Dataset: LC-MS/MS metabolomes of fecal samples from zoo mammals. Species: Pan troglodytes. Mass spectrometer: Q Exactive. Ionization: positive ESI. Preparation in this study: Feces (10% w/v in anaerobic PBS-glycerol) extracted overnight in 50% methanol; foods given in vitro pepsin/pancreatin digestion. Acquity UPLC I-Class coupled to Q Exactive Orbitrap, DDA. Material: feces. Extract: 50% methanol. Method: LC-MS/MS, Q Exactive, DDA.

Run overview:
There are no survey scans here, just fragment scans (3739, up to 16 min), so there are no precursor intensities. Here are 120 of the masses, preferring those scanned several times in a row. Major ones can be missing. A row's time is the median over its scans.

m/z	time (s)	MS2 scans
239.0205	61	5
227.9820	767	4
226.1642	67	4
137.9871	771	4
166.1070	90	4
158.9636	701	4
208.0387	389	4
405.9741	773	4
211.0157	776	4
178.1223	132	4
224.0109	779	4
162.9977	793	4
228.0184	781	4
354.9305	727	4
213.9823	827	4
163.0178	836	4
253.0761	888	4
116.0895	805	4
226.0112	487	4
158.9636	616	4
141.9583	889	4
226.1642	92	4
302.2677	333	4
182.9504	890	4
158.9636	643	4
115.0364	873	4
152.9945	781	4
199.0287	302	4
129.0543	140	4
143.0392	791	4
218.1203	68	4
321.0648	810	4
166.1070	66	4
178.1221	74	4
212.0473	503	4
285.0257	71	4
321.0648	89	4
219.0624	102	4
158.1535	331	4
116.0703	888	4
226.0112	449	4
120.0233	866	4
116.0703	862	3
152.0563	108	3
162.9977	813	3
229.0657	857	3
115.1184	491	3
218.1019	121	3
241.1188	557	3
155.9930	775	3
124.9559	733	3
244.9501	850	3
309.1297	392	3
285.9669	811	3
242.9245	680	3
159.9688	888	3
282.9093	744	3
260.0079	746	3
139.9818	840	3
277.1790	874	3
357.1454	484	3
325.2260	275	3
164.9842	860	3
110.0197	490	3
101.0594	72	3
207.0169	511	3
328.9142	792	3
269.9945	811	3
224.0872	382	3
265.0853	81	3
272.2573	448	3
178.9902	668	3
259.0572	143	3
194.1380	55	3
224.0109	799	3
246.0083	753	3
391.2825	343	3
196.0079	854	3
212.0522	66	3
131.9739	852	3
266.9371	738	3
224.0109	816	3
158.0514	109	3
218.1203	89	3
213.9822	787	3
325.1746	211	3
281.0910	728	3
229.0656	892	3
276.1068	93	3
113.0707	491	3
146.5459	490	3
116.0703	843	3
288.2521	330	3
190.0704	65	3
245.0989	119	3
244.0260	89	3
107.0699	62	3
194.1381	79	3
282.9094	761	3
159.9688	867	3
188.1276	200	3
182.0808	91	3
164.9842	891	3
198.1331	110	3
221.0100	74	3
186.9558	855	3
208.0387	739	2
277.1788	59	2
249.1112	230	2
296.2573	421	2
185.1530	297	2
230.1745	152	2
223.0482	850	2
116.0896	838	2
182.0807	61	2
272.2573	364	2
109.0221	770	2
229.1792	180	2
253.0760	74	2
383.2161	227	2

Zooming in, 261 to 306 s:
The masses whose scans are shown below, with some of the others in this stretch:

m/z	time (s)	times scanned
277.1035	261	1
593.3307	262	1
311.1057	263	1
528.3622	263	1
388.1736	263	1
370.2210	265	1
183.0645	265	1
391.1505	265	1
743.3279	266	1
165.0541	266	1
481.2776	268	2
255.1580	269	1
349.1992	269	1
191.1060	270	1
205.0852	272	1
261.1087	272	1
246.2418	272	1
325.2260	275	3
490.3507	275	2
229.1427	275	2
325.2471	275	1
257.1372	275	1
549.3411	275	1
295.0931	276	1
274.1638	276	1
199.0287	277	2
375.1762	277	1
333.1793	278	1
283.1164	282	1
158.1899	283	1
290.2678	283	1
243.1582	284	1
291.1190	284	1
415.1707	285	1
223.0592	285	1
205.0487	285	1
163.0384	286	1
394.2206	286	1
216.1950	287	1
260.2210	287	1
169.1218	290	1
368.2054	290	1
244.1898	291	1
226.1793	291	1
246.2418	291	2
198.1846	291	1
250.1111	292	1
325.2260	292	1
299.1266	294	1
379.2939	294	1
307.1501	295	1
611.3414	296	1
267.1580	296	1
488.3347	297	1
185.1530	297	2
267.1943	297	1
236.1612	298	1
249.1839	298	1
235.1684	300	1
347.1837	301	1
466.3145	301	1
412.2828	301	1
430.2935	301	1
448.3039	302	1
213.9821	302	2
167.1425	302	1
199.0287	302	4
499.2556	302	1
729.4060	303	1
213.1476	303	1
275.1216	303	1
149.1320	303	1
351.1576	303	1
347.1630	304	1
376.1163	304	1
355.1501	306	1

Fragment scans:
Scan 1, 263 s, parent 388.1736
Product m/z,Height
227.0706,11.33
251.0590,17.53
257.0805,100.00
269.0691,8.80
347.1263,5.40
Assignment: Tentative composition C21H26NO6+.
Peaks:
  227.0706 = C14H11O3+ (C7H15NO3 lost)
  257.0805 = C15H13O4+ (C6H13NO2 lost)

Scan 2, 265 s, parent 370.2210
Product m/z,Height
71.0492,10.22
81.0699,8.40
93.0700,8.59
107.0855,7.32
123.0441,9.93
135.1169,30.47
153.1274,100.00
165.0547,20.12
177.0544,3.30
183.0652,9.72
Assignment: Composition C19H32NO6+; not identified further.
Peaks:
  71.0492 = C4H7O+
  81.0699 = C6H9+
  93.0700 = C7H9+
  107.0855 = C8H11+
  123.0441 = C7H7O2+
  135.1169 = C10H15+
  153.1274 = C10H17O+
  165.0547 = C9H9O3+
  183.0652 = C9H11O4+ (C10H21NO2 lost)

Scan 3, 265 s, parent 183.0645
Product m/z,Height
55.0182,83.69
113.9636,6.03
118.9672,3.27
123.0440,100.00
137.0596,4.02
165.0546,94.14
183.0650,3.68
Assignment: Ion C9H11O4+, likely [M+H]+ of C9H10O4; structure open.
Peaks:
  55.0182 = C3H3O+ (C6H8O3 lost)
  123.0440 = C7H7O2+ (C2H4O2 lost)
  137.0596 = C8H9O2+ (CH2O2 lost)
  165.0546 = C9H9O3+ (H2O lost)
  183.0650 = precursor

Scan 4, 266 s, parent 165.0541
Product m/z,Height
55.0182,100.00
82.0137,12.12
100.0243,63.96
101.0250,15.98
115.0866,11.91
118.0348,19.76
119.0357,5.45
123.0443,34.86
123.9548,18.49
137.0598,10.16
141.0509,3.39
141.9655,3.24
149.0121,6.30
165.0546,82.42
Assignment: Composition C9H9O3+; not identified further. This ion alone may not settle the call.
Peaks:
  55.0182 = C3H3O+ (C6H6O2 lost)
  123.0443 = C7H7O2+ (C2H2O lost)
  137.0598 = C8H9O2+ (CO lost)
  165.0546 = precursor

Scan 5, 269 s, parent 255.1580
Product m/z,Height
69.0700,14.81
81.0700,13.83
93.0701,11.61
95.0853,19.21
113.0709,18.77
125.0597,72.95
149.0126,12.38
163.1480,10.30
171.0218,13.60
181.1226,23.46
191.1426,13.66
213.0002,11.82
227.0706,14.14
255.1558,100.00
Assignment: Losses from the precursor: CH2O2 + H2O to 191.1426. Formula candidates: C14H23O4+, score 0.84. Top candidate: [M+H]+ of C14H22O4. Under C14H23O4+: assigned ions: 191.1426 C13H19O+, 181.1226 C11H17O2+, 163.1480 C12H19+, 125.0597 C7H9O2+, 95.0853 C7H11+, 93.0701 C7H9+, 81.0700 C6H9+, 69.0700 C5H9+. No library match.

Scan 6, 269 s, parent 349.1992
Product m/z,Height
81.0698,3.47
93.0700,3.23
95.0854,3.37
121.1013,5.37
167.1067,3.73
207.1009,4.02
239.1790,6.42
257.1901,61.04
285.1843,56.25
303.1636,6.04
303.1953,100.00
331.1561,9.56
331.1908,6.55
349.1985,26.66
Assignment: Ion C20H29O5+, likely [M+H]+ of C20H28O5; structure open.
Structure candidates for C20H28O5 [M+H]+, most likely first:
  Gibberellin A53, C=C1CC23CC1(O)CCC2C1(C)CCCC(C)(C(=O)O)C1C3C(=O)O 0.14
  C=C1C(=O)OC23CCC4C(C)(C(=O)O)CCCC4(C)C2CCC1(O)C3 0.09
  none of these 0.77
Peaks:
  121.1013 = C9H13+
  207.1009 = C12H15O3+ (C8H14O2 lost)
  239.1790 = C18H23+ (C2H6O5 lost)
  257.1901 = C18H25O+ (C2H4O4 lost)
  285.1843 = C19H25O2+ (CH2O2 + H2O lost)
  303.1953 = C19H27O3+ (CH2O2 lost)
  331.1908 = C20H27O4+ (H2O lost)
  349.1985 = precursor

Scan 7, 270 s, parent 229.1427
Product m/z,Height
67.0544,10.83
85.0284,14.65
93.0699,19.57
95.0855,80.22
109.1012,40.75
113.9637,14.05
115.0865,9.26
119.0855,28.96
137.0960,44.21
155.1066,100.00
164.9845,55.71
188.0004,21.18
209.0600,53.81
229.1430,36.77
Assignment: Ion C12H21O4+, likely [M+H]+ of C12H20O4; structure open.
Peaks:
  67.0544 = C5H7+ (C7H14O4 lost)
  85.0284 = C4H5O2+ (C8H16O2 lost)
  93.0699 = C7H9+ (C5H12O4 lost)
  95.0855 = C7H11+ (C5H10O4 lost)
  109.1012 = C8H13+ (C4H8O4 lost)
  119.0855 = C9H11+
  137.0960 = C9H13O+ (C3H8O3 lost)
  155.1066 = C9H15O2+ (C3H6O2 lost)
  229.1430 = precursor

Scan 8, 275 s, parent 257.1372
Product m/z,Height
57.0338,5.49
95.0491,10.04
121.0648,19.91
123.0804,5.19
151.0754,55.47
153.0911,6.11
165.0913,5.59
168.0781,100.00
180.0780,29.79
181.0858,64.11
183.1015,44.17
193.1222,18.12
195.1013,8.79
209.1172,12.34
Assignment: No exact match. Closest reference: Guaifenesin, COc1ccccc1OCC(O)CO ([M+H]+ 199.0965), shifted by +58.0419 (+C3H6O). That gives C13H20O5 ([M+H]+). The formula is firmer than the structure.
Peaks:
  57.0338 = C3H5O+
  95.0491 = C6H7O+ (C7H14O4 lost)
  121.0648 = C8H9O+ (C5H12O4 lost)
  123.0804 = C8H11O+ (C5H10O4 lost)
  151.0754 = C9H11O2+ (C4H10O3 lost)
  153.0911 = C9H13O2+ (C4H8O3 lost)
  165.0913 = C10H13O2+ (C3H8O3 lost)
  168.0781 = C9H12O3+•
  180.0780 = C10H12O3+•
  181.0858 = C10H13O3+ (C3H8O2 lost)
  183.1015 = C10H15O3+ (C3H6O2 lost)
  193.1222 = C12H17O2+ (CH2O2 + H2O lost)
  195.1013 = C11H15O3+ (C2H6O2 lost)
  209.1172 = C12H17O3+ (CH4O2 lost)

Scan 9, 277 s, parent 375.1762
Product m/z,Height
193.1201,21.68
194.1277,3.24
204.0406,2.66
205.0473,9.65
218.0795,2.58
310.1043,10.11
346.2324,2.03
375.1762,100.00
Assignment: Ion C19H28NaO6+, likely [M+Na]+ of C19H28O6; structure open.
Structure candidates for C19H28O6 [M+Na]+, most likely first:
  COC(=O)c1ccc(OCC=C(C)CCC(O)C(C)(C)O)c(OC)c1 (in silico) 0.14
  none of these 0.86
Peaks:
  193.1201 = C10H18NaO2+ (C9H10O4 lost)
  204.0406 = C11H8O4+•
  205.0473 = C9H10NaO4+ (C10H18O2 lost)
  375.1762 = precursor

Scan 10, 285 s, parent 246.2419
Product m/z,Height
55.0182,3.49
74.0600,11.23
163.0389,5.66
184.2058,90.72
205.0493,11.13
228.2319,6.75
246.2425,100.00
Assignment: Ion C14H32NO2+, likely [M+H]+ of C14H31NO2; structure open.
Peaks:
  74.0600 = C3H8NO+ (C11H24O lost)
  184.2058 = C12H26N+ (C2H6O2 lost)
  228.2319 = C14H30NO+ (H2O lost)
  246.2425 = precursor

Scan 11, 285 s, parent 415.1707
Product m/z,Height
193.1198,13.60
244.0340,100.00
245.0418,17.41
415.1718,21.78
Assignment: Ion C21H28NaO7+, likely [M+Na]+ of C21H28O7; structure open. Likely class: Coumarins and derivatives.
Structure candidates for C21H28O7 [M+Na]+, most likely first:
  CC(=CCOc1c(CCC(=O)O)c(O)cc2occc12)CCC(O)C(C)(C)O 0.14
  COc1cc2ccc(=O)oc2c(OC)c1OCC=C(C)CCC(O)C(C)(C)O (in silico) 0.12
  Altissimacoumarin C, COc1cc2ccc(=O)oc2c(OC)c1OCC(O)C(C)(O)CCC=C(C)C 0.05
  none of these 0.69
Peaks:
  193.1198 = C10H18NaO2+
  244.0340 = C11H9NaO5+•
  245.0418 = C11H10NaO5+ (C10H18O2 lost)
  415.1718 = precursor

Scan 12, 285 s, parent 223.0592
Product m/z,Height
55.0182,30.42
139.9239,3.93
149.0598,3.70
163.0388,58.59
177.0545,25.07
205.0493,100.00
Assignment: Ion C11H11O5+, likely [M+H]+ of C11H10O5; structure open.
Peaks:
  55.0182 = C3H3O+ (C8H8O4 lost)
  163.0388 = C9H7O3+ (C2H4O2 lost)
  177.0545 = C10H9O3+ (CH2O2 lost)
  205.0493 = C11H9O4+ (H2O lost)

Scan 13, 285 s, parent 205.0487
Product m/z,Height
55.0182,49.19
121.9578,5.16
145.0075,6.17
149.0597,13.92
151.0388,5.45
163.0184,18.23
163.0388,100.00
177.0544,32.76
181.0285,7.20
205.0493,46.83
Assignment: Appears at about the same time as scan 12, and the two masses fit one molecule, C11H10O5, as [M+H]+ there and [M+H-H2O]+ here. The ion is then C11H9O4+.
Peaks:
  55.0182 = C3H3O+ (C8H6O3 lost)
  149.0597 = C9H9O2+ (C2O2 lost)
  151.0388 = C8H7O3+ (C3H2O lost)
  163.0388 = C9H7O3+ (C2H2O lost)
  177.0544 = C10H9O3+ (CO lost)
  205.0493 = precursor

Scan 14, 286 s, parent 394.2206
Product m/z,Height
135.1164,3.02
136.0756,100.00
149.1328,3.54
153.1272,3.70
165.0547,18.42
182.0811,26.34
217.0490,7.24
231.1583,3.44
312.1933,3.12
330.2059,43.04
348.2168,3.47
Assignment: Level 3: related to the [M+H]+ ion of 3-hydroxydecanoyl tyrosine, CCCCCCCC(O)CC(=O)NC(Cc1ccc(O)cc1)C(=O)O, with +C2H2O (+42.0106 Da). So [M+H]+ of C21H31NO6. Treat the relationship as a lead only.
Peaks:
  135.1164 = C10H15+
  136.0756 = C8H10NO+
  153.1272 = C10H17O+
  165.0547 = C9H9O3+
  182.0811 = C9H12NO3+
  330.2059 = C20H28NO3+ (CH2O2 + H2O lost)
  348.2168 = C20H30NO4+ (CH2O2 lost)

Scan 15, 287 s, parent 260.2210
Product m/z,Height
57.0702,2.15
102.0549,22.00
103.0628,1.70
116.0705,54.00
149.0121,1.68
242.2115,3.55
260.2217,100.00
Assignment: Ion C14H30NO3+, likely [M+H]+ of C14H29NO3; structure open.
Peaks:
  102.0549 = C4H8NO2+ (C10H22O lost)
  116.0705 = C5H10NO2+ (C9H20O lost)
  242.2115 = C14H28NO2+ (H2O lost)
  260.2217 = precursor

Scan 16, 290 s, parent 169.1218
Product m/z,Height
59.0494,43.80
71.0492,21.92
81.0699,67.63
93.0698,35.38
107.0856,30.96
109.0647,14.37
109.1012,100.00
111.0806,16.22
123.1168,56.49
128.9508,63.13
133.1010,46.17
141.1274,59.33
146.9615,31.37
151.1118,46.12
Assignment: Composition C10H17O2+; not identified further.
Peaks:
  59.0494 = C3H7O+ (C7H10O lost)
  71.0492 = C4H7O+ (C6H10O lost)
  81.0699 = C6H9+ (C4H8O2 lost)
  93.0698 = C7H9+ (C3H8O2 lost)
  107.0856 = C8H11+ (C2H6O2 lost)
  109.0647 = C7H9O+ (C3H8O lost)
  109.1012 = C8H13+ (C2H4O2 lost)
  111.0806 = C7H11O+ (C3H6O lost)
  123.1168 = C9H15+ (CH2O2 lost)
  133.1010 = C10H13+ (2 H2O lost)
  141.1274 = C9H17O+ (CO lost)
  151.1118 = C10H15O+ (H2O lost)

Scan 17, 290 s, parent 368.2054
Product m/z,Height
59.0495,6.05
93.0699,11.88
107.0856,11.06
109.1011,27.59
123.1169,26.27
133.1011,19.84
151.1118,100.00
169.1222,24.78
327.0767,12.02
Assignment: Ion C19H30NO6+, likely [M+NH4]+ of C19H26O6; structure open.
Peaks:
  59.0495 = C3H7O+
  93.0699 = C7H9+
  107.0856 = C8H11+
  109.1011 = C8H13+
  123.1169 = C9H15+
  133.1011 = C10H13+
  151.1118 = C10H15O+
  169.1222 = C10H17O2+ (C9H13NO4 lost)

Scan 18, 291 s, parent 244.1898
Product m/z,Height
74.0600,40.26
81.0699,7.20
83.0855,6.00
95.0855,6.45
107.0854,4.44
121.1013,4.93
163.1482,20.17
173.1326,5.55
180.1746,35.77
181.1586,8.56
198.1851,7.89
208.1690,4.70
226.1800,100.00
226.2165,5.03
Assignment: Ion C13H26NO3+, likely [M+H]+ of C13H25NO3; structure open. Likely class: Fatty Acyls.
Structure candidates for C13H25NO3 [M+H]+, most likely first:
  13-amino-13-oxotridecanoic acid, NC(=O)CCCCCCCCCCCC(=O)O (in silico) 0.21
  none of these 0.79
Peaks:
  74.0600 = C3H8NO+ (C10H18O2 lost)
  81.0699 = C6H9+ (C7H17NO3 lost)
  83.0855 = C6H11+ (C7H15NO3 lost)
  95.0855 = C7H11+ (C6H15NO3 lost)
  107.0854 = C8H11+
  121.1013 = C9H13+
  163.1482 = C12H19+
  173.1326 = C13H17+
  180.1746 = C12H22N+ (CH2O2 + H2O lost)
  181.1586 = C12H21O+ (CH5NO2 lost)
  198.1851 = C12H24NO+ (CH2O2 lost)
  208.1690 = C13H22NO+ (2 H2O lost)
  226.1800 = C13H24NO2+ (H2O lost)

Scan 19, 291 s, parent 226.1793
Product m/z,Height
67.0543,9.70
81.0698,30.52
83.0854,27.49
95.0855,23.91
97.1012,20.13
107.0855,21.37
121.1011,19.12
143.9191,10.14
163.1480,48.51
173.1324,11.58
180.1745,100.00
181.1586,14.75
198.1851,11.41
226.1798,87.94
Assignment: Comes out with scan 18, and the two masses fit one molecule, C13H25NO3, as [M+H]+ there and [M+H-H2O]+ here. That would make the ion C13H24NO2+.
Peaks:
  67.0543 = C5H7+ (C8H17NO2 lost)
  81.0698 = C6H9+ (C7H15NO2 lost)
  83.0854 = C6H11+ (C7H13NO2 lost)
  95.0855 = C7H11+ (C6H13NO2 lost)
  97.1012 = C7H13+ (C6H11NO2 lost)
  107.0855 = C8H11+ (C5H13NO2 lost)
  121.1011 = C9H13+ (C4H11NO2 lost)
  163.1480 = C12H19+ (CH5NO2 lost)
  173.1324 = C13H17+ (2 H2O + NH3 lost)
  180.1745 = C12H22N+ (CH2O2 lost)
  181.1586 = C12H21O+ (CH3NO lost)
  198.1851 = C12H24NO+ (CO lost)
  226.1798 = precursor

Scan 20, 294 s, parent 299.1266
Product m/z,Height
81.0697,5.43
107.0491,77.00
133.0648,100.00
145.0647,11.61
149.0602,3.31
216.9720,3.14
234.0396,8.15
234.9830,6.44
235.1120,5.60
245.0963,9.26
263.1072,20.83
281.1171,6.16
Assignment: Enterolactone, C18H18O4, [M+H]+, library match (level 2). SMILES O=C1OCC(Cc2cccc(O)c2)C1Cc1cccc(O)c1. Belongs to Lignans, neolignans and related compounds > Furanoid lignans.
Peaks:
  107.0491 = C7H7O+ from *Cc1cccc(O)c1
  133.0648 = C9H9O+ (C9H10O3 lost)
  145.0647 = C10H9O+ (C8H10O3 lost)
  149.0602 = C9H9O2+ (C9H10O2 lost)
  235.1120 = C17H15O+ (CH2O2 + H2O lost)
  245.0963 = C18H13O+ (3 H2O lost)
  263.1072 = C18H15O2+ (2 H2O lost)
  281.1171 = C18H17O3+ (H2O lost)

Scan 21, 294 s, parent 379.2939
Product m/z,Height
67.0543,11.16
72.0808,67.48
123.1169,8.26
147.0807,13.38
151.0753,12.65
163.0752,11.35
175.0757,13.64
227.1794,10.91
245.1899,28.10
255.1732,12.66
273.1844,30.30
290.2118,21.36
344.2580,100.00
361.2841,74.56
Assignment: Ion C22H39N2O3+, likely [M+H]+ of C22H38N2O3; structure open.
Peaks:
  67.0543 = C5H7+
  72.0808 = C4H10N+
  123.1169 = C9H15+
  147.0807 = C10H11O+
  151.0753 = C9H11O2+
  163.0752 = C10H11O2+
  175.0757 = C11H11O2+
  245.1899 = C17H25O+ (C5H14N2O2 lost)
  290.2118 = C18H28NO2+ (C4H11NO lost)
  344.2580 = C22H34NO2+ (H2O + NH3 lost)
  361.2841 = C22H37N2O2+ (H2O lost)

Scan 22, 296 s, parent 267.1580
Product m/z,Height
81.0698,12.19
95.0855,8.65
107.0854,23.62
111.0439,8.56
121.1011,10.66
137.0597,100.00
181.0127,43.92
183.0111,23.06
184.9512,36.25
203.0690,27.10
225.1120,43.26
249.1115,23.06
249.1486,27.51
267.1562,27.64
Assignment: Composition C15H23O4+; not identified further.
Peaks:
  81.0698 = C6H9+ (C9H14O4 lost)
  95.0855 = C7H11+ (C8H12O4 lost)
  107.0854 = C8H11+ (C7H12O4 lost)
  111.0439 = C6H7O2+ (C9H16O2 lost)
  121.1011 = C9H13+ (C6H10O4 lost)
  137.0597 = C8H9O2+ (C7H14O2 lost)
  225.1120 = C12H17O4+ (C3H6 lost)
  249.1486 = C15H21O3+ (H2O lost)
  267.1562 = precursor

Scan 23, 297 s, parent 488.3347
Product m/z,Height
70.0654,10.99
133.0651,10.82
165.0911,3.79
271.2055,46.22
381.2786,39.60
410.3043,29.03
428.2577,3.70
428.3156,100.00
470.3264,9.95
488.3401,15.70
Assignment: Composition C29H46NO5+; not identified further. Likely class: Steroids and steroid derivatives.
Peaks:
  70.0654 = C4H8N+
  133.0651 = C9H9O+
  271.2055 = C19H27O+
  381.2786 = C26H37O2+ (C3H9NO3 lost)
  410.3043 = C27H40NO2+ (C2H6O3 lost)
  428.3156 = C27H42NO3+ (C2H4O2 lost)
  470.3264 = C29H44NO4+ (H2O lost)
  488.3401 = precursor

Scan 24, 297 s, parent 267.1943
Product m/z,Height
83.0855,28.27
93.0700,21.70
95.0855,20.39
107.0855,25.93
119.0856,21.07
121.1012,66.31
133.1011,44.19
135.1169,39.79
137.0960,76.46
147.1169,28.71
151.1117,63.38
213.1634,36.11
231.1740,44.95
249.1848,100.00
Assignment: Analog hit: FA 18:2;O3 | [M+H-2H2O]+ | delta -26.0157 | -C2H2. That gives C16H27O3+. The link is tentative.
Peaks:
  83.0855 = C6H11+ (C10H16O3 lost)
  93.0700 = C7H9+ (C9H18O3 lost)
  95.0855 = C7H11+ (C9H16O3 lost)
  107.0855 = C8H11+ (C8H16O3 lost)
  119.0856 = C9H11+ (C7H16O3 lost)
  121.1012 = C9H13+ (C7H14O3 lost)
  133.1011 = C10H13+ (C6H14O3 lost)
  135.1169 = C10H15+ (C6H12O3 lost)
  137.0960 = C9H13O+ (C7H14O2 lost)
  147.1169 = C11H15+ (C5H12O3 lost)
  151.1117 = C10H15O+ (C6H12O2 lost)
  213.1634 = C16H21+ (3 H2O lost)
  231.1740 = C16H23O+ (2 H2O lost)
  249.1848 = C16H25O2+ (H2O lost)

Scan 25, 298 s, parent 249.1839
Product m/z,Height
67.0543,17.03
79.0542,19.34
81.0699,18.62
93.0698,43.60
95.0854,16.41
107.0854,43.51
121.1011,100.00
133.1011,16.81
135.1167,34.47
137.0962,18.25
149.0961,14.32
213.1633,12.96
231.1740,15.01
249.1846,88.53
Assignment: Composition C16H25O2+; not identified further.
Peaks:
  67.0543 = C5H7+ (C11H18O2 lost)
  79.0542 = C6H7+ (C10H18O2 lost)
  81.0699 = C6H9+ (C10H16O2 lost)
  93.0698 = C7H9+ (C9H16O2 lost)
  95.0854 = C7H11+ (C9H14O2 lost)
  107.0854 = C8H11+ (C8H14O2 lost)
  121.1011 = C9H13+ (C7H12O2 lost)
  133.1011 = C10H13+ (C6H12O2 lost)
  135.1167 = C10H15+ (C6H10O2 lost)
  137.0962 = C9H13O+ (C7H12O lost)
  149.0961 = C10H13O+ (C6H12O lost)
  213.1633 = C16H21+ (2 H2O lost)
  231.1740 = C16H23O+ (H2O lost)
  249.1846 = precursor

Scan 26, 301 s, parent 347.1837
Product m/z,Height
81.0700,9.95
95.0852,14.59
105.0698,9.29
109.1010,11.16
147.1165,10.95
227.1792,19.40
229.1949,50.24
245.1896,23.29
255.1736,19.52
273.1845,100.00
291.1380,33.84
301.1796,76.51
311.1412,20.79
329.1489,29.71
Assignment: Composition C20H27O5+; not identified further.
Peaks:
  81.0700 = C6H9+
  95.0852 = C7H11+
  105.0698 = C8H9+
  109.1010 = C8H13+
  147.1165 = C11H15+
  227.1792 = C17H23+ (C3H4O5 lost)
  229.1949 = C17H25+ (C3H2O5 lost)
  245.1896 = C17H25O+ (C3H2O4 lost)
  255.1736 = C18H23O+ (C2H4O4 lost)
  273.1845 = C18H25O2+ (C2H2O3 lost)
  301.1796 = C19H25O3+ (CH2O2 lost)

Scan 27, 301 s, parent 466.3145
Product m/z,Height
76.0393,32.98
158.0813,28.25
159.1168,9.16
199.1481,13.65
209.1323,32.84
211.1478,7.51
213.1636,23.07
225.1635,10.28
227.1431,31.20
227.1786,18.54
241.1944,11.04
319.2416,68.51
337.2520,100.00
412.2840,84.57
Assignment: Neutral formula C26H43NO6 ([M+H]+); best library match glycocholic acid, SMILES CC(CCC(=O)NCC(=O)O)C1CCC2C3C(O)CC4CC(O)CCC4(C)C3CC(O)C12C. Belongs to Lipids and lipid-like molecules / Steroids and steroid derivatives.
Peaks:
  76.0393 = C2H6NO2+
  158.0813 = C7H12NO3+ from *C(C)CCC(=O)NCC(=O)O
  159.1168 = C12H15+
  199.1481 = C15H19+
  209.1323 = C16H17+
  211.1478 = C16H19+
  213.1636 = C16H21+
  225.1635 = C17H21+
  227.1431 = C16H19O+
  227.1786 = C17H23+
  241.1944 = C18H25+
  319.2416 = C24H31+
  337.2520 = C24H33O+
  412.2840 = C26H38NO3+ (3 H2O lost)

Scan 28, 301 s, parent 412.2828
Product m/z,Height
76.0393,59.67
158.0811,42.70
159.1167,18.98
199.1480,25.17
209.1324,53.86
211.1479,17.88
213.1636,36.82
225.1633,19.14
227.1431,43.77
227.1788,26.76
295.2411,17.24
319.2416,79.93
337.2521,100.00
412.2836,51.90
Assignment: Composition C26H38NO3+; not identified further. Likely class: Steroids and steroid derivatives.
Peaks:
  76.0393 = C2H6NO2+
  158.0811 = C7H12NO3+
  159.1167 = C12H15+
  199.1480 = C15H19+
  209.1324 = C16H17+
  211.1479 = C16H19+
  213.1636 = C16H21+ (C10H17NO3 lost)
  225.1633 = C17H21+ (C9H17NO3 lost)
  227.1431 = C16H19O+ (C10H19NO2 lost)
  227.1788 = C17H23+ (C9H15NO3 lost)
  295.2411 = C22H31+ (C4H7NO3 lost)
  319.2416 = C24H31+ (C2H7NO3 lost)
  337.2521 = C24H33O+ (C2H5NO2 lost)
  412.2836 = precursor

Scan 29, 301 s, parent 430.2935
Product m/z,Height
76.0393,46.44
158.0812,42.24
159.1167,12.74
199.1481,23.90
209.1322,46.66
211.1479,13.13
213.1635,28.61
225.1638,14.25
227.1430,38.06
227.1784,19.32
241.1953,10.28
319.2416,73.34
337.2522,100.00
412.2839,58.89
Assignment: Elutes with scan 27, and the two masses fit one molecule, C26H43NO6, as [M+H]+ there and [M+H-2H2O]+ here. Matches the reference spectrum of glycocholic acid. Formula C26H43NO6, ion [M+H-2H2O]+, structure OC1CC2CC(O)CCC2(C)C2CC(O)C3(C)C(C(C)CCC(=O)NCC(=O)O)CCC3C12.
Peaks:
  76.0393 = C2H6NO2+
  158.0812 = C7H12NO3+ from *C(C)CCC(=O)NCC(=O)O
  159.1167 = C12H15+
  199.1481 = C15H19+
  209.1322 = C16H17+
  211.1479 = C16H19+
  213.1635 = C16H21+
  225.1638 = C17H21+
  227.1430 = C16H19O+
  227.1784 = C17H23+
  241.1953 = C18H25+ (C8H15NO4 lost)
  319.2416 = C24H31+
  337.2522 = C24H33O+ (C2H7NO3 lost)
  412.2839 = C26H38NO3+ (H2O lost)

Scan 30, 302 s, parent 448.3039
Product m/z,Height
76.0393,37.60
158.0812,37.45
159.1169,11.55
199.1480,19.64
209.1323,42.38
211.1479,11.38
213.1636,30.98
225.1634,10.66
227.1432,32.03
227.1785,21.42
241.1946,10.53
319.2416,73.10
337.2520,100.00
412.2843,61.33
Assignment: Comes out with scan 27, and the two masses fit one molecule, C26H43NO6, as [M+H]+ there and [M+H-H2O]+ here. [M+H-H2O]+, C26H43NO6, CC(CCC(=O)NCC(=O)O)C1CCC2C3C(O)CC4CC(O)CCC4(C)C3CC(O)C12C, glycocholic acid [level 2].
Peaks:
  76.0393 = C2H6NO2+
  158.0812 = C7H12NO3+ from *C(C)CCC(=O)NCC(=O)O
  159.1169 = C12H15+
  199.1480 = C15H19+
  209.1323 = C16H17+
  211.1479 = C16H19+
  213.1636 = C16H21+
  225.1634 = C17H21+
  227.1432 = C16H19O+
  227.1785 = C17H23+
  241.1946 = C18H25+
  319.2416 = C24H31+
  337.2520 = C24H33O+
  412.2843 = C26H38NO3+ (2 H2O lost)

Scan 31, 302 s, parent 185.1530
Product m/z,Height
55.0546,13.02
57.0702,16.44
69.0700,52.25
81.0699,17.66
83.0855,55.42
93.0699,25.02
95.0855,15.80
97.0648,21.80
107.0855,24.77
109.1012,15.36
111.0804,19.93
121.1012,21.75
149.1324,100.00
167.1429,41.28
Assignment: [M+H]+ of C11H20O2; probably delta-Undecalactone, CCCCCCC1CCCC(=O)O1 or a near isomer.
Structure candidates, most likely first:
  delta-Undecalactone, CCCCCCC1CCCC(=O)O1 as [M+H]+ 0.31
  11-hydroxyundecanoic acid, O=C(O)CCCCCCCCCCO as [M+H-H2O]+ 0.06
  CCCCCCC1(C)CCC(=O)O1 as [M+H]+ 0.04
  none of these 0.59
Peaks:
  55.0546 = C4H7+ (C7H14O2 lost)
  57.0702 = C4H9+ (C7H12O2 lost)
  69.0700 = C5H9+ (C6H12O2 lost)
  81.0699 = C6H9+ (C5H12O2 lost)
  83.0855 = C6H11+ (C5H10O2 lost)
  93.0699 = C7H9+
  95.0855 = C7H11+ (C4H10O2 lost)
  97.0648 = C6H9O+ (C5H12O lost)
  107.0855 = C8H11+
  109.1012 = C8H13+ (C3H8O2 lost)
  111.0804 = C7H11O+ (C4H10O lost)
  121.1012 = C9H13+
  149.1324 = C11H17+ (2 H2O lost)
  167.1429 = C11H19O+ (H2O lost)

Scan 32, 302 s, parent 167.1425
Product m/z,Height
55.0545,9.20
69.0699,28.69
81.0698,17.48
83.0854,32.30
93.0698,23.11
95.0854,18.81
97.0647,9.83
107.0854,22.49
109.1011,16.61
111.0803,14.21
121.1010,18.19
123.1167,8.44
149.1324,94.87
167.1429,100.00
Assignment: Comes out with scan 31, and the two masses fit one molecule, C11H20O2, as [M+H]+ there and [M+H-H2O]+ here. The ion is then C11H19O+.
Peaks:
  55.0545 = C4H7+ (C7H12O lost)
  69.0699 = C5H9+ (C6H10O lost)
  81.0698 = C6H9+ (C5H10O lost)
  83.0854 = C6H11+ (C5H8O lost)
  93.0698 = C7H9+ (C4H10O lost)
  95.0854 = C7H11+ (C4H8O lost)
  97.0647 = C6H9O+ (C5H10 lost)
  107.0854 = C8H11+ (C3H8O lost)
  109.1011 = C8H13+ (C3H6O lost)
  111.0803 = C7H11O+ (C4H8 lost)
  121.1010 = C9H13+ (C2H6O lost)
  123.1167 = C9H15+ (C2H4O lost)
  149.1324 = C11H17+ (H2O lost)
  167.1429 = precursor

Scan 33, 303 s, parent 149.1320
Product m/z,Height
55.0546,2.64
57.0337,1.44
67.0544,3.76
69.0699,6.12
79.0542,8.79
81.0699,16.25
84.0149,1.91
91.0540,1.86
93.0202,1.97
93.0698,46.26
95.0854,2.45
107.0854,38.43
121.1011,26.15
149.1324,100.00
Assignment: Composition C11H17+; not identified further. Possibly formed in the source.
Peaks:
  55.0546 = C4H7+ (C7H10 lost)
  67.0544 = C5H7+ (C6H10 lost)
  69.0699 = C5H9+ (C6H8 lost)
  79.0542 = C6H7+ (C5H10 lost)
  81.0699 = C6H9+ (C5H8 lost)
  91.0540 = C7H7+ (C4H10 lost)
  93.0698 = C7H9+ (C4H8 lost)
  95.0854 = C7H11+ (C4H6 lost)
  107.0854 = C8H11+ (C3H6 lost)
  121.1011 = C9H13+ (C2H4 lost)
  149.1324 = precursor

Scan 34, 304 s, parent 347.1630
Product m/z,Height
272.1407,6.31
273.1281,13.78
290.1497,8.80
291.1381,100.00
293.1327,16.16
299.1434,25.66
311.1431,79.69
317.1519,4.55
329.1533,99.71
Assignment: Level 4: C23H23O3+.
Peaks:
  273.1281 = C20H17O+ (C3H6O2 lost)
  291.1381 = C20H19O2+ (C3H4O lost)
  293.1327 = C23H17+ (3 H2O lost)
  299.1434 = C22H19O+ (CH4O2 lost)
  311.1431 = C23H19O+ (2 H2O lost)
  329.1533 = C23H21O2+ (H2O lost)

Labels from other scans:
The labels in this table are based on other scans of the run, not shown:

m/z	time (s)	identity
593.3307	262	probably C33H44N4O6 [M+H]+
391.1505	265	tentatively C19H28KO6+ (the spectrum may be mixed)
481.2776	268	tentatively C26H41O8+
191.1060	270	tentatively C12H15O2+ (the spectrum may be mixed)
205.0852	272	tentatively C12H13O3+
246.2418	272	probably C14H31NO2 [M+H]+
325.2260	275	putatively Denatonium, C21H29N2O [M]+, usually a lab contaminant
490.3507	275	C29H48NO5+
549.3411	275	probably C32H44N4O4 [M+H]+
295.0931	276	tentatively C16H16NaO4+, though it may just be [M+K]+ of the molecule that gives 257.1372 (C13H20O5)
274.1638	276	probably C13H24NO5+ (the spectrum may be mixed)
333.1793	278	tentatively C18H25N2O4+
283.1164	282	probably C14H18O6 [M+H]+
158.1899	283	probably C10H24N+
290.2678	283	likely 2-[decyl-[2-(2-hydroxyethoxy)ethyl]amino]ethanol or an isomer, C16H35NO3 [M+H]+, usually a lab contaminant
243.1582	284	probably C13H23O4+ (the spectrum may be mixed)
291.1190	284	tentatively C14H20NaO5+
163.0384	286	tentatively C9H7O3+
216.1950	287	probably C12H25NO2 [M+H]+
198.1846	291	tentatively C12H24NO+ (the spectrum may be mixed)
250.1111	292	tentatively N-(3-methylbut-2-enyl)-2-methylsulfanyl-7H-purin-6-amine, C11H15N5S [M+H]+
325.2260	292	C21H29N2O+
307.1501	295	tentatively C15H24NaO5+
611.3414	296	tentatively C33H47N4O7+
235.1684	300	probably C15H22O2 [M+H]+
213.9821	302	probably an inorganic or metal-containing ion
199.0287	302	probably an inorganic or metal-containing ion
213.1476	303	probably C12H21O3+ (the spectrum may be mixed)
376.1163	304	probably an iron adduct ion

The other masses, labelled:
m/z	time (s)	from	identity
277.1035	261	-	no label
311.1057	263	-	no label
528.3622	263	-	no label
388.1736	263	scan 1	tentatively C21H26NO6+
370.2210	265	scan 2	C19H32NO6+
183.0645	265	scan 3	probably C9H10O4 [M+H]+
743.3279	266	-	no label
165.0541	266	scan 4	probably C9H9O3+
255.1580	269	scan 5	no label
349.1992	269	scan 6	probably C20H28O5 [M+H]+
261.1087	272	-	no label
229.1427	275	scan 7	probably C12H20O4 [M+H]+
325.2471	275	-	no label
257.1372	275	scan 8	probably C13H20O5 [M+H]+
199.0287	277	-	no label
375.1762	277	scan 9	probably C19H28O6 [M+Na]+
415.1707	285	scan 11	probably C21H28O7 [M+Na]+
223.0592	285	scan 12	probably C11H10O5 [M+H]+
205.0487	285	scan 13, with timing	probably [M+H-H2O]+ of the molecule that gives 223.0592 (C11H10O5)
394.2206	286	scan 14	probably C21H31NO6 [M+H]+
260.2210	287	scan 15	probably C14H29NO3 [M+H]+
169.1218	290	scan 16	C10H17O2+
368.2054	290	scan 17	probably C19H26O6 [M+NH4]+
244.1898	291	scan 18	probably C13H25NO3 [M+H]+
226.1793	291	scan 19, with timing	probably [M+H-H2O]+ of the molecule that gives 244.1898 (C13H25NO3)
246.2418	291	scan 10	probably C14H31NO2 [M+H]+
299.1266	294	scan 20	putatively Enterolactone, C18H18O4 [M+H]+
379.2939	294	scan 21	probably C22H38N2O3 [M+H]+
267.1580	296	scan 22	C15H23O4+
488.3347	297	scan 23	C29H46NO5+
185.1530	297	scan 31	likely delta-Undecalactone or an isomer, C11H20O2 [M+H]+
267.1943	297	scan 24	C16H27O3+
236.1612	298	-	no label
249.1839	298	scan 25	C16H25O2+
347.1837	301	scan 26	C20H27O5+
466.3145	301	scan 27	putatively glycocholic acid, C26H43NO6 [M+H]+
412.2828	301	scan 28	C26H38NO3+
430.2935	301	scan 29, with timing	probably [M+H-2H2O]+ of the molecule that gives 466.3145 (putatively glycocholic acid)
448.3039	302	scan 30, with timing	probably [M+H-H2O]+ of the molecule that gives 466.3145 (putatively glycocholic acid)
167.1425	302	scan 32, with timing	probably [M+H-H2O]+ of the molecule that gives 185.1530 (likely delta-Undecalactone or an isomer)
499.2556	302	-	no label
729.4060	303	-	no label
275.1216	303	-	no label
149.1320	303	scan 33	C11H17+
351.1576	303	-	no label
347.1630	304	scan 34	C23H23O3+
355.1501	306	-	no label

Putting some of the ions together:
- At 285 s, 2 masses probably come from one molecule, C11H10O5: 223.0592 [M+H]+ and 205.0487 [M+H-H2O]+.
- At 291 s, 2 masses probably come from one molecule, C13H25NO3: 244.1898 [M+H]+ and 226.1793 [M+H-H2O]+.
- At 297 s, 2 masses probably come from one molecule, likely delta-Undecalactone or an isomer (C11H20O2): 185.1530 [M+H]+ and 167.1425 [M+H-H2O]+.
- At 301 s, 3 masses probably come from one molecule, putatively glycocholic acid (C26H43NO6): 466.3145 [M+H]+, 448.3039 [M+H-H2O]+ and 430.2935 [M+H-2H2O]+.